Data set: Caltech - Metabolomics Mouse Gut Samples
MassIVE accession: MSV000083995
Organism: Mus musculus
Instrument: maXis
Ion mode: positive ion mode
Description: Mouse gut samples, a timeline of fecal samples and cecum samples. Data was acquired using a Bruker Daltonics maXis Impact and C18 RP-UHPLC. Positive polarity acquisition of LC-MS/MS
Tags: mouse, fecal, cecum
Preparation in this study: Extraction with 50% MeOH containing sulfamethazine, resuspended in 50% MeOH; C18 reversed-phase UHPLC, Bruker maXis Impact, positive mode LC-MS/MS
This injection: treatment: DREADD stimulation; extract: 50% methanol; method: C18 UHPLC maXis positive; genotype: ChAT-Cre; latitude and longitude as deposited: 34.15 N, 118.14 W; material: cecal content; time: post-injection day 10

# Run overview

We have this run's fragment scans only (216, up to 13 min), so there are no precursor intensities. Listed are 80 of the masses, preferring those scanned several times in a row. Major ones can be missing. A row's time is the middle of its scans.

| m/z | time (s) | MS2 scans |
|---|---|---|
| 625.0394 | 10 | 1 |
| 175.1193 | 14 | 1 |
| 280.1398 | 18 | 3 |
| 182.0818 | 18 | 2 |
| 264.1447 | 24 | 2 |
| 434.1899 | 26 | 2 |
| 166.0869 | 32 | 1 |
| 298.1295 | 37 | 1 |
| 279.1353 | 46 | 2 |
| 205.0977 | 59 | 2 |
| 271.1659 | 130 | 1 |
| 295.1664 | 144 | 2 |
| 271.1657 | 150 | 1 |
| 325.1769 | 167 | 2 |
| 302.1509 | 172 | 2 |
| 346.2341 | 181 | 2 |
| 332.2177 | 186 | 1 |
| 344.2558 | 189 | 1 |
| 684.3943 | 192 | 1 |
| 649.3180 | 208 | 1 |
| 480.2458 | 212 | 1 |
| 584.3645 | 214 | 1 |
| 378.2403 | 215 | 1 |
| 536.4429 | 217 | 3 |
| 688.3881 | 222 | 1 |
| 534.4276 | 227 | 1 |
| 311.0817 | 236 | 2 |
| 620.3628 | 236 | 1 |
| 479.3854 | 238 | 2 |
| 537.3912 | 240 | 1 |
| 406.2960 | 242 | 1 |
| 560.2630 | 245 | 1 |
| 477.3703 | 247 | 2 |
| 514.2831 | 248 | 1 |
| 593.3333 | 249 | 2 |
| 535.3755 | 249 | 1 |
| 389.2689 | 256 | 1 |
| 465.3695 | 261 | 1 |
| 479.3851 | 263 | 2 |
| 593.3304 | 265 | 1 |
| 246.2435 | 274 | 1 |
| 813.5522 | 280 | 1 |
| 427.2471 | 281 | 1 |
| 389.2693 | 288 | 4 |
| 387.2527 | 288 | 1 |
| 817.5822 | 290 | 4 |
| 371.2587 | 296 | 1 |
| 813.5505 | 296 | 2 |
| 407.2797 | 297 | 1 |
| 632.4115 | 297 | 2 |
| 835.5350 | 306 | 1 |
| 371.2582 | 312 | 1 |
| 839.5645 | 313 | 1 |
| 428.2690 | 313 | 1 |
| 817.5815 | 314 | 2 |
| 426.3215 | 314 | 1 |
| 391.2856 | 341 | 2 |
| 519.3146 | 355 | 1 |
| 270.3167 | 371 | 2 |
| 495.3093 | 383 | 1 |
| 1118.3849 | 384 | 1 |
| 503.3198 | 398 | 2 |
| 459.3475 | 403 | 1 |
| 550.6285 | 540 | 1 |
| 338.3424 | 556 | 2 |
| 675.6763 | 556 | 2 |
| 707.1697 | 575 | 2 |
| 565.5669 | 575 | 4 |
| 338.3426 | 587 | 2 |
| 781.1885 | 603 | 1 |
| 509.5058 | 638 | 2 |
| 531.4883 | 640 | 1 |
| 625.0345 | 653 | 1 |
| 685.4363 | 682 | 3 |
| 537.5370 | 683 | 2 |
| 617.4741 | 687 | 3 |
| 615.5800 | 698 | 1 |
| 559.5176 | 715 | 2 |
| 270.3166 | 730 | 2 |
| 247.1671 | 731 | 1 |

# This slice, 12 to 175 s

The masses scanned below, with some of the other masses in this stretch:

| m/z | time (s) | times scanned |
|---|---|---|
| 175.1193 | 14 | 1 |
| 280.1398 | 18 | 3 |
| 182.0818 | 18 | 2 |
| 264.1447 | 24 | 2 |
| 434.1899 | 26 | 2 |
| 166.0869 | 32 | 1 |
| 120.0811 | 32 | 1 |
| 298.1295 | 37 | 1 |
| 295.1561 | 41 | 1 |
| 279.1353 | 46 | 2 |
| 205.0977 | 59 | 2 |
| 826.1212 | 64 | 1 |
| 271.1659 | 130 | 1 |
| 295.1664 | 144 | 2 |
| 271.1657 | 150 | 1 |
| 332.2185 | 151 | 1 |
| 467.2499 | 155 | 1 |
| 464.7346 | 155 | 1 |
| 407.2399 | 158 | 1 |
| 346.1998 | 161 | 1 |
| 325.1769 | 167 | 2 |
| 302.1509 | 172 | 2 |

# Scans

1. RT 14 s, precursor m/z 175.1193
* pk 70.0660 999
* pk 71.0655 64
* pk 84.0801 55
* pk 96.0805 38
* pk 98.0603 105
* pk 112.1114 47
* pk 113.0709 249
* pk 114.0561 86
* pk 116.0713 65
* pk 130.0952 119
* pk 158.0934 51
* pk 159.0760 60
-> Likely Arginine, NC(N)=NCCCC(N)C(=O)O (C6H14N4O2, [M+H]+). Estimated probability 0.84. Likely class: Carboxylic acids and derivatives.
Fragment ions:
70.0660: C4H8N+
84.0801: C5H10N+
98.0603: C5H8NO+
113.0709: C5H9N2O+
114.0561: C5H8NO2+
116.0713: C5H10NO2+ (*CCCC(N)C(=O)O)
158.0934: C6H12N3O2+
Structure candidates for C6H14N4O2 [M+H]+, most likely first:
Arginine, NC(N)=NCCCC(N)C(=O)O, p=0.84
not listed, p=0.16

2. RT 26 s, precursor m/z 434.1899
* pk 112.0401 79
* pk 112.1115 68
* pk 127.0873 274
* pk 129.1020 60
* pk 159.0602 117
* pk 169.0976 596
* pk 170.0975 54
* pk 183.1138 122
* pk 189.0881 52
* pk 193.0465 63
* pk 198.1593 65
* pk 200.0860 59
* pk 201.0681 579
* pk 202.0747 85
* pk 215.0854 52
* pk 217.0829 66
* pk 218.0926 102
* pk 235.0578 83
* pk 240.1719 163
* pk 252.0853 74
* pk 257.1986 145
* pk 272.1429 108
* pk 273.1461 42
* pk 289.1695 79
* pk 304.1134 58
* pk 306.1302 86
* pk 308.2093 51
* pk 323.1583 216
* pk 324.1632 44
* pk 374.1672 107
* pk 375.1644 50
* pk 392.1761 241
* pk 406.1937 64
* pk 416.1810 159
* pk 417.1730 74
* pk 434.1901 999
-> Ion C17H32N5O4S2+, likely [M+H]+ of C17H31N5O4S2; structure open. Estimated probability 0.82.
Fragment ions:
112.0401: C5H6NO2+
112.1115: C7H14N+
127.0873: C6H11N2O+
129.1020: C6H13N2O+
159.0602: C6H11N2OS+
169.0976: C8H13N2O2+
170.0975: C12H12N+
183.1138: C9H15N2O2+
189.0881: C7H13N2O4+
193.0465: C6H13N2OS2+
200.0860: C8H14N3OS+
201.0681: C6H11N5OS+•
202.0747: C11H10N2O2+•
217.0829: C9H17N2S2+
218.0926: C11H12N3O2+
240.1719: C12H22N3O2+
257.1986: C12H25N4O2+
272.1429: C12H22N3O2S+
289.1695: C12H25N4O2S+
306.1302: C12H24N3O2S2+
308.2093: C15H26N5O2+
323.1583: C12H27N4O2S2+
374.1672: C15H28N5O2S2+
406.1937: C16H32N5O3S2+
416.1810: C17H30N5O3S2+
434.1901: C17H32N5O4S2+ precursor

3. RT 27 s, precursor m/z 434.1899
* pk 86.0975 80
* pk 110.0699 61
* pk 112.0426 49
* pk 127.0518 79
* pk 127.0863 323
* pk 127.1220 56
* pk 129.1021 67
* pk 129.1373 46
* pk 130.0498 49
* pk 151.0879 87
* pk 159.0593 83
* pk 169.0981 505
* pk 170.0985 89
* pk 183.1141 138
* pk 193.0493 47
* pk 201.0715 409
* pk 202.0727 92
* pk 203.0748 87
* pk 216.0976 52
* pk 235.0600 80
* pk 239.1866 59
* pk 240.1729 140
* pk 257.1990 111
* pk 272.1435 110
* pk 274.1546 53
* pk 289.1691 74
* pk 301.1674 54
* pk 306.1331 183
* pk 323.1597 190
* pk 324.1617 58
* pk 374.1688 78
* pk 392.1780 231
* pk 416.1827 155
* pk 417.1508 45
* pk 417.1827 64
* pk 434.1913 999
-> Ion C17H32N5O4S2+, likely [M+H]+ of C17H31N5O4S2; structure open. Estimated probability 0.81.
Fragment ions:
86.0975: C5H12N+
127.0863: C6H11N2O+
129.1021: C6H13N2O+
130.0498: C5H8NO3+
151.0879: C8H11N2O+
159.0593: C6H11N2OS+
169.0981: C8H13N2O2+
183.1141: C9H15N2O2+
193.0493: C10H9O4+
235.0600: C10H9N3O4+•
239.1866: C12H23N4O+
257.1990: C12H25N4O2+
272.1435: C12H22N3O2S+
274.1546: C15H20N3O2+
289.1691: C12H25N4O2S+
374.1688: C15H28N5O2S2+
392.1780: C15H30N5O3S2+
434.1913: C17H32N5O4S2+ precursor

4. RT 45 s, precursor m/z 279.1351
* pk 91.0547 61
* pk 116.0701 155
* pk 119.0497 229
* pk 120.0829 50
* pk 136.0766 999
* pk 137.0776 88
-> tyrosyl-proline, NC(Cc1ccc(O)cc1)C(=O)N1CCCC1C(=O)O or a close isomer (C14H18N2O4, [M+H]+). Estimated probability 0.95. Likely class: Carboxylic acids and derivatives.
Fragment ions:
91.0547: C7H7+
116.0701: C5H10NO2+
119.0497: C8H7O+
136.0766: C8H10NO+

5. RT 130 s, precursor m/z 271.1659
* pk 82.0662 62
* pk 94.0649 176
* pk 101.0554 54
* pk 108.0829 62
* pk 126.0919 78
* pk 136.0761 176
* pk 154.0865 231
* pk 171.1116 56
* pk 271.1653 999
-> Ion C13H23N2O4+, likely [M+H]+ of C13H22N2O4; structure open. A better scan would help confirm this. Estimated probability 0.72.
Fragment ions:
82.0662: C5H8N+
94.0649: C6H8N+
126.0919: C7H12NO+
136.0761: C8H10NO+
154.0865: C8H12NO2+
271.1653: C13H23N2O4+ precursor

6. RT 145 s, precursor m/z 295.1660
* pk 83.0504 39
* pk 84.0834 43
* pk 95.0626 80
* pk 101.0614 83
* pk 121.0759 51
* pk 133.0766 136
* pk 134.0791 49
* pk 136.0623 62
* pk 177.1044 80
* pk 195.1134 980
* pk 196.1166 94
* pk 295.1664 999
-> Small ions: 133.0766 C8H9N2+, 121.0759 C7H9N2+. Formula candidates: C15H23N2O4+, score 0.29.

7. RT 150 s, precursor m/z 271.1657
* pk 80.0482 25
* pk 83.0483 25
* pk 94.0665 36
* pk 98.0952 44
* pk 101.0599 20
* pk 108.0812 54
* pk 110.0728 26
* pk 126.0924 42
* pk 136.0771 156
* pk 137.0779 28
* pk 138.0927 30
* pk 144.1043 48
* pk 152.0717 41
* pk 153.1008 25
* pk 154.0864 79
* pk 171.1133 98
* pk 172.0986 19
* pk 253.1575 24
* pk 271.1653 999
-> Ion C13H23N2O4+, likely [M+H]+ of C13H22N2O4; structure open. Estimated probability 0.77.
Fragment ions:
101.0599: C5H9O2+
108.0812: C7H10N+
126.0924: C7H12NO+
136.0771: C8H10NO+
138.0927: C8H12NO+
152.0717: C8H10NO2+
154.0864: C8H12NO2+
171.1133: C8H15N2O2+
271.1653: C13H23N2O4+ precursor
Structure candidates for C13H22N2O4 [M+H]+, most likely first:
O=C(O)CCCCN=CCC=NCCCCC(=O)O (in silico), p=0.10
not listed, p=0.90

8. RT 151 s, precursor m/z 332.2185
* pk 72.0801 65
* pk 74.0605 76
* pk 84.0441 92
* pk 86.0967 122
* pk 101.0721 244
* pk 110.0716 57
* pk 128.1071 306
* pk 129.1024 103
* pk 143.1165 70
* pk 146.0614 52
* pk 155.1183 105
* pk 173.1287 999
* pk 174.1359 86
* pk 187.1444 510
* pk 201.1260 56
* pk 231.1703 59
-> Ion C15H30N3O5+, likely [M+H]+ of C15H29N3O5; structure open. Estimated probability 0.99. Likely class: Carboxylic acids and derivatives.
Fragment ions:
72.0801: C4H10N+
74.0605: C3H8NO+
84.0441: C4H6NO+
86.0967: C5H12N+
101.0721: C4H9N2O+
110.0716: C5H8N3+
128.1071: C7H14NO+
129.1024: C6H13N2O+
146.0614: C9H8NO+
155.1183: C8H15N2O+
173.1287: C8H17N2O2+
187.1444: C9H19N2O2+
231.1703: C11H23N2O3+
Structure candidates for C15H29N3O5 [M+H]+, most likely first:
Thr-Val-Ile, CCC(C)C(NC(=O)C(NC(=O)C(N)C(C)O)C(C)C)C(=O)O, p=0.19
Thr-Val-Leu, CC(C)CC(NC(=O)C(NC(=O)C(N)C(C)O)C(C)C)C(=O)O, p=0.17
not listed, p=0.64

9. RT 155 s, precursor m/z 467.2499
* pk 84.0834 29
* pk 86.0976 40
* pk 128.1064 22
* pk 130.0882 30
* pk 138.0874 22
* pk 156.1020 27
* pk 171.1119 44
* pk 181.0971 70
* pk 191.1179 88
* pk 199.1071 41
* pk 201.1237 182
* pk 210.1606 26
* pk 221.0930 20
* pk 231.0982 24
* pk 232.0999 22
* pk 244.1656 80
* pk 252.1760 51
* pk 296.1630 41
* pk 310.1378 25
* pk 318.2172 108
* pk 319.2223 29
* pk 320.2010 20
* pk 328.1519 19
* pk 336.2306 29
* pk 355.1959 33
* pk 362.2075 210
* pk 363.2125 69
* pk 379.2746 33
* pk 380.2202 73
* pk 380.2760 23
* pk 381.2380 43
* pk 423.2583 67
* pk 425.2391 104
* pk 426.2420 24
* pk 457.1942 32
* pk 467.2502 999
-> Ion C22H35N4O7+, likely [M+H]+ of C22H34N4O7; structure open. A better scan would help confirm this. Estimated probability 0.73.
Fragment ions:
86.0976: C5H12N+
138.0874: C3H12N3O3+
156.1020: C8H14NO2+
181.0971: C9H13N2O2+
191.1179: C11H15N2O+
201.1237: C9H17N2O3+
210.1606: C11H20N3O+
221.0930: C11H13N2O3+
231.0982: C9H15N2O5+
232.0999: C16H12N2+•
244.1656: C11H22N3O3+
252.1760: C18H22N+
318.2172: C18H28N3O2+
328.1519: C14H22N3O6+
362.2075: C19H28N3O4+
380.2202: C19H30N3O5+
425.2391: C20H33N4O6+
467.2502: C22H35N4O7+ precursor
Structure candidates for C22H34N4O7 [M+H]+, most likely first:
CC(=O)NC(CCCCN=c1ccn(CCCCC(NC(C)=O)C(=O)O)c(C)c1O)C(=O)O, p=0.22
not listed, p=0.78

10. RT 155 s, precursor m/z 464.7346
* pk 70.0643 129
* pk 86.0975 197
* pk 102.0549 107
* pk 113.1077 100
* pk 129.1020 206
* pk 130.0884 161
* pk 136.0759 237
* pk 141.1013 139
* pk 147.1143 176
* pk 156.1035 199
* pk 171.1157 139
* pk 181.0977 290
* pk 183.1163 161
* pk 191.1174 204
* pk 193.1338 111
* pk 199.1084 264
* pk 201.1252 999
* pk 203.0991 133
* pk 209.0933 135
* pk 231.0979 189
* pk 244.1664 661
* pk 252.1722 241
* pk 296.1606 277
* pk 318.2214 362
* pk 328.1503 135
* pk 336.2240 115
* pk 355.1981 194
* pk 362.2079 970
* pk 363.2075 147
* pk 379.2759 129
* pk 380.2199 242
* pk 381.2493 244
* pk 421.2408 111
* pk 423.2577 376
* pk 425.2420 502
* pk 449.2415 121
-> Small ions: 113.1077 C6H13N2+, 102.0549 C4H8NO2+, 86.0975 C5H12N+. Often a marker: 86.0975 (leucine or isoleucine immonium); isomers are possible.

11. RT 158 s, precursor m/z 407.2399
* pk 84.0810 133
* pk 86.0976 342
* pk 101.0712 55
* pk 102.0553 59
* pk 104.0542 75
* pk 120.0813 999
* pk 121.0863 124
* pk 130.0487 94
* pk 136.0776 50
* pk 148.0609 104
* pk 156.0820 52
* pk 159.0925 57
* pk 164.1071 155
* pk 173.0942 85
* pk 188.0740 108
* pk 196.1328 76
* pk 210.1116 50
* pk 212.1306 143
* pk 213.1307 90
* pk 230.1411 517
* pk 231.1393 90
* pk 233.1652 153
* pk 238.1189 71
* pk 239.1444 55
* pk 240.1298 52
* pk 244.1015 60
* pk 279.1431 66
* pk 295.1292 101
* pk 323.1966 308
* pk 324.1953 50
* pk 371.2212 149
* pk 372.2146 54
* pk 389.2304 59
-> Neutral losses: 2 H2O to 371.2212. Small ions: 159.0925 C10H11N2+, 156.0820 C11H10N+, 120.0813 C8H10N+, 102.0553 C4H8NO2+, 101.0712 C4H9N2O+, 86.0976 C5H12N+, 84.0810 C5H10N+. Often a marker: 120.0813 (phenylalanine immonium), 86.0976 (leucine or isoleucine immonium); isomers are possible. Formula candidates: C19H31N6O4+, score 0.11.

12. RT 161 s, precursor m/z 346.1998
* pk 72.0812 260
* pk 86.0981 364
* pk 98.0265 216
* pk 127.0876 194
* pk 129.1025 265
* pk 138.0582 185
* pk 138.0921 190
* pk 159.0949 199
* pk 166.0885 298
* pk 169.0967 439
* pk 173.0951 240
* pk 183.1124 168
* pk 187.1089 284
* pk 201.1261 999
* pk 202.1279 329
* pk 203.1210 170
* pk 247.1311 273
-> Small ions: 138.0921 C8H12NO+, 127.0876 C6H11N2O+, 72.0812 C4H10N+.

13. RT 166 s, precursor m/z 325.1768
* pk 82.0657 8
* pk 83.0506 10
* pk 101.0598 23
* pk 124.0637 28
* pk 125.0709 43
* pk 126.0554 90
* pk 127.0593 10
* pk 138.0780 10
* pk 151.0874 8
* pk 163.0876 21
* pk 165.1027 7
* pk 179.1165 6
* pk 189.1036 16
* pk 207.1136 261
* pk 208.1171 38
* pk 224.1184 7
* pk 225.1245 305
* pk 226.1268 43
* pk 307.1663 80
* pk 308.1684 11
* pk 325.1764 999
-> Ion C16H25N2O5+, likely [M+H]+ of C16H24N2O5; structure open. A better scan would help confirm this. Estimated probability 0.73.
Fragment ions:
101.0598: C5H9O2+
125.0709: C6H9N2O+
126.0554: C6H8NO2+
163.0876: C9H11N2O+
189.1036: C11H13N2O+
207.1136: C11H15N2O2+
225.1245: C11H17N2O3+
307.1663: C16H23N2O4+
325.1764: C16H25N2O5+ precursor
Structure candidates for C16H24N2O5 [M+H]+, most likely first:
Z-DAP(BOC)-OL, CC(C)(C)OC(=O)NCC(CO)NC(=O)OCc1ccccc1, p=0.09
CC(C)(C)OC(=O)NC(CO)CNC(=O)OCc1ccccc1, p=0.06
not listed, p=0.85

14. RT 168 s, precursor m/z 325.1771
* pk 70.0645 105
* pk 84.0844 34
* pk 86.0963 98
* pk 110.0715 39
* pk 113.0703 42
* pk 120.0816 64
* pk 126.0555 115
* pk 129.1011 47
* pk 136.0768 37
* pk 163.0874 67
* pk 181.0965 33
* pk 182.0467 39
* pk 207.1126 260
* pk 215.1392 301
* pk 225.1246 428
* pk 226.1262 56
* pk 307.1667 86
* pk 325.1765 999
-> Ion C16H25N2O5+, likely [M+H]+ of C16H24N2O5; structure open. A better scan would help confirm this. Estimated probability 0.72.
Fragment ions:
70.0645: C4H8N+
86.0963: C5H12N+
113.0703: C5H9N2O+
120.0816: C8H10N+
126.0555: C6H8NO2+
136.0768: C8H10NO+
163.0874: C9H11N2O+
207.1126: C11H15N2O2+
215.1392: C10H19N2O3+
225.1246: C11H17N2O3+
307.1667: C16H23N2O4+
325.1765: C16H25N2O5+ precursor
Structure candidates for C16H24N2O5 [M+H]+, most likely first:
Z-DAP(BOC)-OL, CC(C)(C)OC(=O)NCC(CO)NC(=O)OCc1ccccc1, p=0.09
CC(C)(C)OC(=O)NC(CO)CNC(=O)OCc1ccccc1, p=0.06
not listed, p=0.85

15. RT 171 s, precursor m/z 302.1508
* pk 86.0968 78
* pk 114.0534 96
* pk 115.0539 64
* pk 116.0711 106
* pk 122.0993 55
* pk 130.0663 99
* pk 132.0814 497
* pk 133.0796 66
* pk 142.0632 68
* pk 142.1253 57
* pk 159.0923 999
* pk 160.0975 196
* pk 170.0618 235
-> Likely trp-pro, NC(Cc1c[nH]c2ccccc12)C(=O)N1CCCC1C(=O)O or a close isomer (C16H19N3O3, [M+H]+). Estimated probability 0.83. Likely class: Carboxylic acids and derivatives.
Fragment ions:
86.0968: C5H12N+
115.0539: C9H7+
116.0711: C5H10NO2+
130.0663: C9H8N+
132.0814: C9H10N+
159.0923: C10H11N2+

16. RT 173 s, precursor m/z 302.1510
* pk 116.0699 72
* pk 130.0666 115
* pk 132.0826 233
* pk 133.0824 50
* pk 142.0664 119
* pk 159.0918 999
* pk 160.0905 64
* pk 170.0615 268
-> Likely trp-pro, NC(Cc1c[nH]c2ccccc12)C(=O)N1CCCC1C(=O)O or a close isomer (C16H19N3O3, [M+H]+). Estimated probability 0.84. Likely class: Carboxylic acids and derivatives.
Fragment ions:
130.0666: C9H8N+
142.0664: C10H8N+
159.0918: C10H11N2+
170.0615: C11H8NO+

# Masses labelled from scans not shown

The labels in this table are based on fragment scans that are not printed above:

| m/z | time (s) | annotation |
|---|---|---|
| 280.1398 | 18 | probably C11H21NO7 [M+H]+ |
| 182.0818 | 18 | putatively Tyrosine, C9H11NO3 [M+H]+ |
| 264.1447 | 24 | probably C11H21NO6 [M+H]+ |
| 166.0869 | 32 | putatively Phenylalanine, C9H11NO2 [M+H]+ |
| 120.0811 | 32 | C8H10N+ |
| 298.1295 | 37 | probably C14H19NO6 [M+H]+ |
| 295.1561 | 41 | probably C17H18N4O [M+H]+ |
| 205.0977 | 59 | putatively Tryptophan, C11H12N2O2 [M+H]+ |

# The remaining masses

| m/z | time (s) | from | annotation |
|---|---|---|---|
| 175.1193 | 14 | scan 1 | likely Arginine, C6H14N4O2 [M+H]+ |
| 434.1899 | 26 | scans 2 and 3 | probably C17H31N5O4S2 [M+H]+ |
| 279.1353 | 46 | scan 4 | tyrosyl-proline or an isomer, C14H18N2O4 [M+H]+ |
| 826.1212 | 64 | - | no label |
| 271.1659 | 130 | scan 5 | probably C13H22N2O4 [M+H]+ |
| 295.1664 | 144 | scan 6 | no label |
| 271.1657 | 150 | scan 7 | probably C13H22N2O4 [M+H]+ |
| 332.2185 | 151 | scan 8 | probably C15H29N3O5 [M+H]+ |
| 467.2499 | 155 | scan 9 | probably C22H34N4O7 [M+H]+ |
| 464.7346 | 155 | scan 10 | no label |
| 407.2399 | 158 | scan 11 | no label |
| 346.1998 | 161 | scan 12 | no label |
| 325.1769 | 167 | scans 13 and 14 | probably C16H24N2O5 [M+H]+ |
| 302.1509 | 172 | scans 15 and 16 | likely trp-pro or an isomer, C16H19N3O3 [M+H]+ |